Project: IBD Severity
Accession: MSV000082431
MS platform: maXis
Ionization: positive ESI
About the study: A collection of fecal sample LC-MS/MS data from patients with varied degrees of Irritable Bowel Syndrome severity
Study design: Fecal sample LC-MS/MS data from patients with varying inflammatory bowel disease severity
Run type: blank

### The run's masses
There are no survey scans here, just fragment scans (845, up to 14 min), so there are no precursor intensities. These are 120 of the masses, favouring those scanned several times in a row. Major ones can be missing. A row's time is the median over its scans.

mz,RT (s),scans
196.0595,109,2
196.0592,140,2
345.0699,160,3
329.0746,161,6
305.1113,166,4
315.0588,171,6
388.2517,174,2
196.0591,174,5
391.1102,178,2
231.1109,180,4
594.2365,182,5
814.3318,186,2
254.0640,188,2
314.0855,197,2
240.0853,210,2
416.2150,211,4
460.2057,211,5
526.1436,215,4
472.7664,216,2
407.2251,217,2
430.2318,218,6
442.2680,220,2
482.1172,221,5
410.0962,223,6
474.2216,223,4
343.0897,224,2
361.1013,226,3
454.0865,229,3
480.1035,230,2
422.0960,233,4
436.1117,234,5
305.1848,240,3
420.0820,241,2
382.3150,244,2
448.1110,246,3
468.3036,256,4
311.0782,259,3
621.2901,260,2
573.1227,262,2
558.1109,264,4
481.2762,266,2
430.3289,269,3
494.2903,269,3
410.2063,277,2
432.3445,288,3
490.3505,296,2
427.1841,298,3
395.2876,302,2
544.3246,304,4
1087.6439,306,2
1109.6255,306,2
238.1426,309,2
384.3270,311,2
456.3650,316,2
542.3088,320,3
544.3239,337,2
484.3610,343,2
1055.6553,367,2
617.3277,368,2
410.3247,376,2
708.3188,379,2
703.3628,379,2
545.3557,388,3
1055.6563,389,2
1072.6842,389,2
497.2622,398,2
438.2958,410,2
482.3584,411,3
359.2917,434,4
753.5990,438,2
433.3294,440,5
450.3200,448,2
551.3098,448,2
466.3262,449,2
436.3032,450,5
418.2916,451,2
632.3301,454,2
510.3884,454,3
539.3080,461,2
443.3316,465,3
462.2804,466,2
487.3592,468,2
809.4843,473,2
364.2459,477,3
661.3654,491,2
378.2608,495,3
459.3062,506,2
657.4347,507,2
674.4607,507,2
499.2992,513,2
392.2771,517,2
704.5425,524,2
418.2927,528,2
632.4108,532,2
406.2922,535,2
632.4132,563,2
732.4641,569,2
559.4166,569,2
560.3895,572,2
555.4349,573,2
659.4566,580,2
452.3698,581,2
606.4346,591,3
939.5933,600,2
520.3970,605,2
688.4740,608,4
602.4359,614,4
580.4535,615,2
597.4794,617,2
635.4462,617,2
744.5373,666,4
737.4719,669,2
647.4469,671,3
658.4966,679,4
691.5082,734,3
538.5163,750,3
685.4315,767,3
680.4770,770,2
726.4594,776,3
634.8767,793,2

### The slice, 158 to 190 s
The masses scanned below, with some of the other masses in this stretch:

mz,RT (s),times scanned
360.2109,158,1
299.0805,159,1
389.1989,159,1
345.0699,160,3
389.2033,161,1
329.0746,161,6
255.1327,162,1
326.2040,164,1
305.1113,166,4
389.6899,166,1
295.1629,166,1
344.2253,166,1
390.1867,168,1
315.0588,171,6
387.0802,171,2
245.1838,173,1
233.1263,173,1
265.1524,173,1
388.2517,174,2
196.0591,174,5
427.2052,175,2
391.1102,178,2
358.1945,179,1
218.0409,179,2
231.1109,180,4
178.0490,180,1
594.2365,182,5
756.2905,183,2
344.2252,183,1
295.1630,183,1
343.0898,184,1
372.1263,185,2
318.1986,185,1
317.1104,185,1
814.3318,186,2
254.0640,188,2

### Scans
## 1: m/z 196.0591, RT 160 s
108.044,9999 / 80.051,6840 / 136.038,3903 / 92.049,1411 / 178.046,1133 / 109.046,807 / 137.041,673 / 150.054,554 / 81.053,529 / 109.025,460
Tentatively N-Acetyl Mesalazine, CC(=O)Nc1ccc(O)c(C(=O)O)c1 (C9H9NO4, [M+H]+). Estimated probability 0.60. Class: Benzene and substituted derivatives.
Chance of each structure for C9H9NO4 [M+H]+:
N-Acetyl Mesalazine, CC(=O)Nc1ccc(O)c(C(=O)O)c1 (60%)
something else (40%)
Peak assignments:
92.049 = C6H6N+
108.044 = C6H6NO+ (loss of C3H4O3)
136.038 = C7H6NO2+ (loss of C2H4O2)
150.054 = C8H8NO2+ (loss of CH2O2)

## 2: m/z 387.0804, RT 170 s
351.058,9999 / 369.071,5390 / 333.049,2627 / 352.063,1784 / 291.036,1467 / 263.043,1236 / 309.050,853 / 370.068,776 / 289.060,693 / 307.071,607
C18H15N2O8+; most likely C18H14N2O8 as [M+H]+. No structure assigned. Estimated probability 0.79.
Peak assignments:
289.060 = C17H9N2O3+
307.071 = C17H11N2O4+ (loss of CH4O4)
309.050 = C16H9N2O5+ (loss of C2H6O3)
351.058 = C18H11N2O6+ (loss of 2 H2O)
369.071 = C18H13N2O7+ (loss of H2O)

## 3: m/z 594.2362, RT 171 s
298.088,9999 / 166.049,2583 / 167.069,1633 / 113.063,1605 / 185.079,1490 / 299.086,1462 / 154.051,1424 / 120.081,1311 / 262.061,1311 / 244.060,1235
C25H40NO15+; most likely C25H39NO15 as [M+H]+. No structure assigned. A better scan would help confirm this. Estimated probability 0.77.
Peak assignments:
120.081 = C8H10N+
166.049 = C8H8NO3+
167.069 = C9H11O3+
185.079 = C9H13O4+
244.060 = C13H10NO4+

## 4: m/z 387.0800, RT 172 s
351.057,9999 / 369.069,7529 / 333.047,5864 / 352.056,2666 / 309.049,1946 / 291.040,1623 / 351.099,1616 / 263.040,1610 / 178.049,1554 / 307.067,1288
C18H15N2O8+; most likely C18H14N2O8 as [M+H]+. No structure assigned. A better scan would help confirm this. Estimated probability 0.76.
Peak assignments:
178.049 = C9H8NO3+
309.049 = C16H9N2O5+ (loss of C2H6O3)
351.057 = C18H11N2O6+ (loss of 2 H2O)
369.069 = C18H13N2O7+ (loss of H2O)

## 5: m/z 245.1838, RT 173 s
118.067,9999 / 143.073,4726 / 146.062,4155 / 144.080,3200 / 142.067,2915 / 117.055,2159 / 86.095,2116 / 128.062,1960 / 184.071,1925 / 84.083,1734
Small ions: 86.095 C5H12N+. No confident formula. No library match.

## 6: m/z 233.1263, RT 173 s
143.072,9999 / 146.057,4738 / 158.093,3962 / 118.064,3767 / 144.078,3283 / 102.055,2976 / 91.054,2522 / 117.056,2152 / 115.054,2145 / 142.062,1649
Losses from the precursor: C2H5NO2 to 158.093. Small ions: 118.064 C8H8N+, 115.054 C9H7+, 102.055 C4H8NO2+, 91.054 C7H7+. Commonly read as 91.054 (benzyl or tropylium), though other structures fit. No confident formula. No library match.

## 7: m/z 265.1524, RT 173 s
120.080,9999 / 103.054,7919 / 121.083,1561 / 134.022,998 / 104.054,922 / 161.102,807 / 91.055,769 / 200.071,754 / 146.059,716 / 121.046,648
C14H21N2O3+; most likely C14H20N2O3 as [M+H]+. No structure assigned. Estimated probability 0.80. Class: Carboxylic acids and derivatives.
Peak assignments:
91.055 = C7H7+
103.054 = C8H7+
120.080 = C8H10N+
134.022 = C7H4NO2+
146.059 = C9H8NO+

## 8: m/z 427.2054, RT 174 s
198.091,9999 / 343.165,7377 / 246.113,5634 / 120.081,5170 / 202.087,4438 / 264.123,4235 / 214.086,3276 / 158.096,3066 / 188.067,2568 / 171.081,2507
Small ions: 158.096 C11H12N+, 120.081 C8H10N+. Commonly read as 120.081 (phenylalanine immonium), though other structures fit. Formula candidates: C20H31N2O8+ 0.14. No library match.

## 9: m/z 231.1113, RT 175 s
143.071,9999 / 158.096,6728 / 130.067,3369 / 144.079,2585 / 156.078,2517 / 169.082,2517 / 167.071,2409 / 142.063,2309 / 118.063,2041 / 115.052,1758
Tentatively Tetrahydroharman-3-carboxylic acid, CC1NC(C(=O)O)Cc2c1[nH]c1ccccc21 (C13H14N2O2, [M+H]+). Estimated probability 0.69. Class: Harmala alkaloids.
Chance of each structure for C13H14N2O2 [M+H]+:
Tetrahydroharman-3-carboxylic acid, CC1NC(C(=O)O)Cc2c1[nH]c1ccccc21 (69%)
CC1c2c([nH]c3ccccc23)CNC1C(=O)O (4%)
something else (27%)
Peak assignments:
118.063 = C8H8N+
142.063 = C10H8N+ (loss of C3H7NO2)
144.079 = C10H10N+ (loss of C3H5NO2)
158.096 = C11H12N+ (loss of C2H3NO2)

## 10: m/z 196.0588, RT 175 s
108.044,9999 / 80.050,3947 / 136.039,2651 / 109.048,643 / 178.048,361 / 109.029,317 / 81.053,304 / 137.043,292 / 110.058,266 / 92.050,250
Ion formula C9H10NO4+; adduct and structure open. Estimated probability 1.00. Class: Benzene and substituted derivatives.
Peak assignments:
80.050 = C5H6N+
108.044 = C6H6NO+ (loss of C3H4O3)
136.039 = C7H6NO2+ (loss of C2H4O2)

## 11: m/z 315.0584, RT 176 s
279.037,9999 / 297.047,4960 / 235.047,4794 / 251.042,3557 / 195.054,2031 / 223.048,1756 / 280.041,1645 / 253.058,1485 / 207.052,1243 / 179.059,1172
C15H11N2O6+; most likely C15H10N2O6 as [M+H]+. No structure assigned. Estimated probability 0.99.
Peak assignments:
179.059 = C12H7N2+
195.054 = C12H7N2O+
223.048 = C13H7N2O2+ (loss of C2H4O4)
253.058 = C14H9N2O3+ (loss of CH2O3)
297.047 = C15H9N2O5+ (loss of H2O)

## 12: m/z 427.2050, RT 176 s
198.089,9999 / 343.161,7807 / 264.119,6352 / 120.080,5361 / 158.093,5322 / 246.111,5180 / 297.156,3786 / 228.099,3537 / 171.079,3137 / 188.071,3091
Small ions: 120.080 C8H10N+. Commonly read as 120.080 (phenylalanine immonium), though other structures fit. No confident formula. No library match.

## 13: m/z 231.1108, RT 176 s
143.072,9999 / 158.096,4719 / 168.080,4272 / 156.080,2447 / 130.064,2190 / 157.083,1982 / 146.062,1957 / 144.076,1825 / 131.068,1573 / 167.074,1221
Tentative: Tetrahydroharman-3-carboxylic acid (C13H14N2O2, [M+H]+), CC1NC(C(=O)O)Cc2c1[nH]c1ccccc21, or a close isomer.
Peak assignments:
130.064 = C9H8N+
156.080 = C11H10N+ (loss of C2H5NO2)
158.096 = C11H12N+ (loss of C2H3NO2)
168.080 = C12H10N+ (loss of CH5NO2)

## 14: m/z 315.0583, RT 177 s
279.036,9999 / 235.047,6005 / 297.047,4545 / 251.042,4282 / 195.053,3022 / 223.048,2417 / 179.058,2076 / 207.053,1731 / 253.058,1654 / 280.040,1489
C15H11N2O6+; most likely C15H10N2O6 as [M+H]+. No structure assigned. Estimated probability 0.98.
Peak assignments:
179.058 = C12H7N2+
195.053 = C12H7N2O+
207.053 = C13H7N2O+
223.048 = C13H7N2O2+ (loss of C2H4O4)
253.058 = C14H9N2O3+ (loss of CH2O3)
297.047 = C15H9N2O5+ (loss of H2O)

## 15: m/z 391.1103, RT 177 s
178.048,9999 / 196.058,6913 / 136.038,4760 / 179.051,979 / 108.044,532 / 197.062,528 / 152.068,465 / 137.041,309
This mass peaks at the same time as that of scan 1, and together they fit one molecule, C9H9NO4, as [M+H]+ there and [2M+H]+ here. The ion is then C18H19N2O8+.
Peak assignments:
108.044 = C6H6NO+
136.038 = C7H6NO2+
178.048 = C9H8NO3+
196.058 = C9H10NO4+

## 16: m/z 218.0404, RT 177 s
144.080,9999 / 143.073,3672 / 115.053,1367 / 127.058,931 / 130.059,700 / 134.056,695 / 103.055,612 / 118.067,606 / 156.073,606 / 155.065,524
This mass peaks at the same time as that of scan 1, and the two masses fit one molecule, C9H9NO4, as [M+H]+ there and [M+Na]+ here. So this ion is probably C9H9NNaO4+.

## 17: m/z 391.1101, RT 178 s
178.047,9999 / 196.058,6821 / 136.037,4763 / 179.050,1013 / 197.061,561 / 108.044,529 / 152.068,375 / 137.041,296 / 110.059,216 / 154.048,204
This mass peaks at the same time as that of scan 1, and the two masses fit one molecule, C9H9NO4, as [M+H]+ there and [2M+H]+ here. So this ion is probably C18H19N2O8+.
Peak assignments:
108.044 = C6H6NO+
136.037 = C7H6NO2+
196.058 = C9H10NO4+

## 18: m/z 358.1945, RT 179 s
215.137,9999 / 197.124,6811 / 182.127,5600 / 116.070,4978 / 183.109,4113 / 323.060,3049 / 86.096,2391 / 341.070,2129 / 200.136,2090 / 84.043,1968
Small ions: 116.070 C5H10NO2+, 86.096 C5H12N+. Commonly read as 86.096 (leucine or isoleucine immonium), though other structures fit. No confident formula. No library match.

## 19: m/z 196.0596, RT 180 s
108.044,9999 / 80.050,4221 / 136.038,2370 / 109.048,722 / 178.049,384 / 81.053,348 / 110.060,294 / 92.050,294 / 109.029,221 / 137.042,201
Ion formula C9H10NO4+; adduct and structure open. Estimated probability 1.00. Class: Benzene and substituted derivatives.
Peak assignments:
80.050 = C5H6N+
108.044 = C6H6NO+ (loss of C3H4O3)
136.038 = C7H6NO2+ (loss of C2H4O2)

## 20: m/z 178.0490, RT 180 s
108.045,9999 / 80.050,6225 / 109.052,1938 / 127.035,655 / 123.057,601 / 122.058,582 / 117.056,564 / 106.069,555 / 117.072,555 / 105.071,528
Ion formula C9H8NO3+; adduct and structure open. Estimated probability 0.99.
Peak assignments:
80.050 = C5H6N+ (loss of C4H2O3)
108.045 = C6H6NO+ (loss of C3H2O2)
122.058 = C7H8NO+ (loss of C2O2)

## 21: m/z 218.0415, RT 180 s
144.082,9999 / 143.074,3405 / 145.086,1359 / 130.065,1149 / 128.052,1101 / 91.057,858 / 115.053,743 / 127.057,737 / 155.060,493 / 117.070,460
This mass peaks at the same time as that of scan 1, and the two masses fit one molecule, C9H9NO4, as [M+H]+ there and [M+Na]+ here. That would make the ion C9H9NNaO4+.

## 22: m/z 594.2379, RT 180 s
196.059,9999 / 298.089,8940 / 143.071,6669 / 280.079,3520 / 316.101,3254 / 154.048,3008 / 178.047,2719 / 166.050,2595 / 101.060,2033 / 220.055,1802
C25H40NO15+; most likely C25H39NO15 as [M+H]+. No structure assigned. Estimated probability 0.80.
Peak assignments:
101.060 = C5H9O2+
154.048 = C7H8NO3+
166.050 = C8H8NO3+
178.047 = C9H8NO3+
196.059 = C9H10NO4+
280.079 = C13H14NO6+
298.089 = C13H16NO7+
316.101 = C13H18NO8+

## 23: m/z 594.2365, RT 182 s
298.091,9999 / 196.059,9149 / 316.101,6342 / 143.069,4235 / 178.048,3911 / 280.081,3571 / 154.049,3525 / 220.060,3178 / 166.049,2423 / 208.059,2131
C25H40NO15+; most likely C25H39NO15 as [M+H]+. No structure assigned. Estimated probability 0.82. Class: Benzene and substituted derivatives.
Peak assignments:
143.069 = C7H11O3+
154.049 = C7H8NO3+
166.049 = C8H8NO3+
178.048 = C9H8NO3+
196.059 = C9H10NO4+
208.059 = C10H10NO4+
220.060 = C11H10NO4+
280.081 = C13H14NO6+
298.091 = C13H16NO7+
316.101 = C13H18NO8+

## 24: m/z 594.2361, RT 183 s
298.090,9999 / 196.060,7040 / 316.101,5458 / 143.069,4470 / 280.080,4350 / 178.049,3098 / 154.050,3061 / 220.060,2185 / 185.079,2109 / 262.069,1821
Ion formula C25H40NO15+; adduct and structure open. Estimated probability 0.92. Class: Benzene and substituted derivatives.
Peak assignments:
143.069 = C7H11O3+
154.050 = C7H8NO3+
178.049 = C9H8NO3+
185.079 = C9H13O4+
196.060 = C9H10NO4+
220.060 = C11H10NO4+
262.069 = C13H12NO5+
280.080 = C13H14NO6+
298.090 = C13H16NO7+
316.101 = C13H18NO8+

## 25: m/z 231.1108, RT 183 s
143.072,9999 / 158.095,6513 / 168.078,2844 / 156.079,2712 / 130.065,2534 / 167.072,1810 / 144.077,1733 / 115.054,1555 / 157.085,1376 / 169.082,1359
Putatively Tetrahydroharman-3-carboxylic acid (C13H14N2O2, [M+H]+): [nH]1c2c(c3ccccc13)CC(C(=O)O)NC2C.
Peak assignments:
115.054 = C9H7+
130.065 = C9H8N+ indolylmethyl (quinolinium)
156.079 = C11H10N+ (loss of C2H5NO2)
158.095 = C11H12N+ (loss of C2H3NO2)

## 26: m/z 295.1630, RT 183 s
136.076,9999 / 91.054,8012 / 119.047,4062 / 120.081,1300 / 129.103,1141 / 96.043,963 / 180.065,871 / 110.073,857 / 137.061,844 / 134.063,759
Tentatively H-Tyr-Leu-OH, CC(C)CC(NC(=O)C(N)Cc1ccc(O)cc1)C(=O)O or a related isomer (C15H22N2O4, [M+H]+). Estimated probability 0.56. Class: Carboxylic acids and derivatives.
Chance of each structure for C15H22N2O4 [M+H]+:
H-Tyr-Leu-OH, CC(C)CC(NC(=O)C(N)Cc1ccc(O)cc1)C(=O)O (7%)
H-Tyr-Ile-OH, CCC(C)C(NC(=O)C(N)Cc1ccc(O)cc1)C(=O)O (7%)
something else (86%)
Peak assignments:
91.054 = C7H7+
96.043 = C5H6NO+
119.047 = C8H7O+
120.081 = C8H10N+
129.103 = C6H13N2O+
136.076 = C8H10NO+
180.065 = C9H10NO3+

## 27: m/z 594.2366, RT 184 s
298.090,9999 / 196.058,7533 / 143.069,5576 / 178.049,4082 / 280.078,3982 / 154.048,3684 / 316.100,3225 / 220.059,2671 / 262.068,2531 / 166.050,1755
Ion formula C25H40NO15+; adduct and structure open. Estimated probability 0.92. Class: Benzene and substituted derivatives.
Peak assignments:
143.069 = C7H11O3+
154.048 = C7H8NO3+
166.050 = C8H8NO3+
178.049 = C9H8NO3+
196.058 = C9H10NO4+
220.059 = C11H10NO4+
262.068 = C13H12NO5+
280.078 = C13H14NO6+
298.090 = C13H16NO7+
316.100 = C13H18NO8+

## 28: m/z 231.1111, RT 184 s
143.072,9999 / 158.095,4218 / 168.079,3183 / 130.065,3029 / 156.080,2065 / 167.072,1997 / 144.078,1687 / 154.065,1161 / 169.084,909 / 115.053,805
Neutral formula C13H14N2O2 ([M+H]+); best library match Tetrahydroharman-3-carboxylic acid, SMILES CC1NC(C(=O)O)Cc2c1[nH]c1ccccc21. Class: Alkaloids and derivatives / Harmala alkaloids.
Peak assignments:
115.053 = C9H7+
130.065 = C9H8N+ indolylmethyl (quinolinium)
154.065 = C11H8N+ (loss of C2H7NO2)
156.080 = C11H10N+ (loss of C2H5NO2)
158.095 = C11H12N+ (loss of C2H3NO2)
168.079 = C12H10N+ (loss of CH5NO2)

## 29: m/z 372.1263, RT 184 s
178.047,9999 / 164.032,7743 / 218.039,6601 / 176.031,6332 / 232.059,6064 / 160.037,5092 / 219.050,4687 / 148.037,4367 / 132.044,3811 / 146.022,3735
Formula candidates: C16H22NO9+ 0.63. If C16H22NO9+: fragment formulas: 219.050 C8H11O7+, 164.032 C8H6NO3+, 160.037 C9H6NO2+. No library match.

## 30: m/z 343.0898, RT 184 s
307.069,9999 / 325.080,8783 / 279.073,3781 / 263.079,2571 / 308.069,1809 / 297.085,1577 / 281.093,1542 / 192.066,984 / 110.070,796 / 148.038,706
C17H15N2O6+; most likely C17H14N2O6 as [M+H]+. No structure assigned. Estimated probability 0.81.
Peak assignments:
148.038 = C8H6NO2+
192.066 = C10H10NO3+
263.079 = C16H11N2O2+ (loss of CH4O4)
279.073 = C16H11N2O3+ (loss of CH2O2 + H2O)
281.093 = C16H13N2O3+ (loss of CH2O3)
297.085 = C16H13N2O4+ (loss of CH2O2)
307.069 = C17H11N2O4+ (loss of 2 H2O)
325.080 = C17H13N2O5+ (loss of H2O)

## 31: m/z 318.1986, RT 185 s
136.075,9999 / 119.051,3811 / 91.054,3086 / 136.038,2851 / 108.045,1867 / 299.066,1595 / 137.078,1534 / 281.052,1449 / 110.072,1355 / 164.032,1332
Small ions: 91.054 C7H7+. Commonly read as 91.054 (benzyl or tropylium), though other structures fit. No confident formula. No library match.

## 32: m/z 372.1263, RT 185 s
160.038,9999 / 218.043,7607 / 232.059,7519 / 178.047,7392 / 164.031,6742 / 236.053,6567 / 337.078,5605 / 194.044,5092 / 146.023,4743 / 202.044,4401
Ion formula probably C16H22NO9+. Estimated probability 0.69.
Peak assignments:
160.038 = C9H6NO2+
194.044 = C9H8NO4+
236.053 = C11H10NO5+

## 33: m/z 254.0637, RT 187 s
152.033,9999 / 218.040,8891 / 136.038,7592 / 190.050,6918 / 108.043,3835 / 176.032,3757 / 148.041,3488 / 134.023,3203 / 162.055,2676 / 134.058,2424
Tentatively 5-(3-carboxypropanoylamino)-2-hydroxybenzoic acid, O=C(O)CCC(=O)Nc1ccc(O)c(C(=O)O)c1 (C11H11NO6, [M+H]+). Estimated probability 0.64.
Chance of each structure for C11H11NO6 [M+H]+:
5-(3-carboxypropanoylamino)-2-hydroxybenzoic acid, O=C(O)CCC(=O)Nc1ccc(O)c(C(=O)O)c1 (64%)
something else (36%)
Peak assignments:
108.043 = C6H6NO+
134.023 = C7H4NO2+
134.058 = C8H8NO+
136.038 = C7H6NO2+
152.033 = C7H6NO3+
162.055 = C9H8NO2+ (loss of C2H4O4)
176.032 = C9H6NO3+ (loss of C2H6O3)
190.050 = C10H8NO3+ (loss of CH2O2 + H2O)

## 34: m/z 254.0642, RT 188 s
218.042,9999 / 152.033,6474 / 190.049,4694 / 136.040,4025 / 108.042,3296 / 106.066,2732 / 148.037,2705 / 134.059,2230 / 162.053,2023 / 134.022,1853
Tentatively 5-(3-carboxypropanoylamino)-2-hydroxybenzoic acid, O=C(O)CCC(=O)Nc1ccc(O)c(C(=O)O)c1 (C11H11NO6, [M+H]+). Estimated probability 0.63. Class: Benzene and substituted derivatives.
Chance of each structure for C11H11NO6 [M+H]+:
5-(3-carboxypropanoylamino)-2-hydroxybenzoic acid, O=C(O)CCC(=O)Nc1ccc(O)c(C(=O)O)c1 (63%)
something else (37%)
Peak assignments:
134.022 = C7H4NO2+
134.059 = C8H8NO+
136.040 = C7H6NO2+
148.037 = C8H6NO2+
152.033 = C7H6NO3+
162.053 = C9H8NO2+ (loss of C2H4O4)
190.049 = C10H8NO3+ (loss of CH2O2 + H2O)
218.042 = C11H8NO4+ (loss of 2 H2O)

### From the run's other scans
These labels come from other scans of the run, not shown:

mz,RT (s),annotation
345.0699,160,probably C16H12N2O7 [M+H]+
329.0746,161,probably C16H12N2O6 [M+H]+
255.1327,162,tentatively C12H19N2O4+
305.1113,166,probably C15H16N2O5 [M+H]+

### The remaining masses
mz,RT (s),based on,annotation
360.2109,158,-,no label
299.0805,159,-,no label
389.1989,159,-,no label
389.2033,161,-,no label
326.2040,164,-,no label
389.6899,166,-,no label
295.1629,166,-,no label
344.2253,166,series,"probably an ethoxylated polymer, one of a series 44.026 Da apart in neutral mass"
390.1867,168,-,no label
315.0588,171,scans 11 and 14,probably C15H10N2O6 [M+H]+
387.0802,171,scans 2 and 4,probably C18H14N2O8 [M+H]+
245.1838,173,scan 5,no label
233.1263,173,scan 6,no label
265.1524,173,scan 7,probably C14H20N2O3 [M+H]+
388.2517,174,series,"probably an ethoxylated polymer, one of a series 44.026 Da apart in neutral mass"
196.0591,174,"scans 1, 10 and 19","tentatively N-Acetyl Mesalazine, C9H9NO4 [M+H]+"
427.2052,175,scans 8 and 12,no label
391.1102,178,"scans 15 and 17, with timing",probably [2M+H]+ of the molecule that gives 196.0591 (tentatively N-Acetyl Mesalazine)
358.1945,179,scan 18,no label
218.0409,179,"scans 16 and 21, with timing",probably [M+Na]+ of the molecule that gives 196.0591 (tentatively N-Acetyl Mesalazine)
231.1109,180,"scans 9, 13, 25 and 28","putatively Tetrahydroharman-3-carboxylic acid, C13H14N2O2 [M+H]+"
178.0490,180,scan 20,C9H8NO3+
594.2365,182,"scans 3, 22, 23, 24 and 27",probably C25H39NO15 [M+H]+
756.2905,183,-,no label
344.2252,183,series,"probably an ethoxylated polymer, one of a series 44.026 Da apart in neutral mass"
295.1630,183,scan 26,"tentatively H-Tyr-Leu-OH or an isomer, C15H22N2O4 [M+H]+"
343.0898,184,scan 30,probably C17H14N2O6 [M+H]+
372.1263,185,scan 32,tentatively C16H22NO9+
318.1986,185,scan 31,no label
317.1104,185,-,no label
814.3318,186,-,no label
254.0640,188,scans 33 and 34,"tentatively 5-(3-carboxypropanoylamino)-2-hydroxybenzoic acid, C11H11NO6 [M+H]+"

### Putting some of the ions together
- At 174 s, 3 masses probably come from one molecule, tentatively N-Acetyl Mesalazine (C9H9NO4): 196.0591 [M+H]+, 218.0409 [M+Na]+ and 391.1102 [2M+H]+.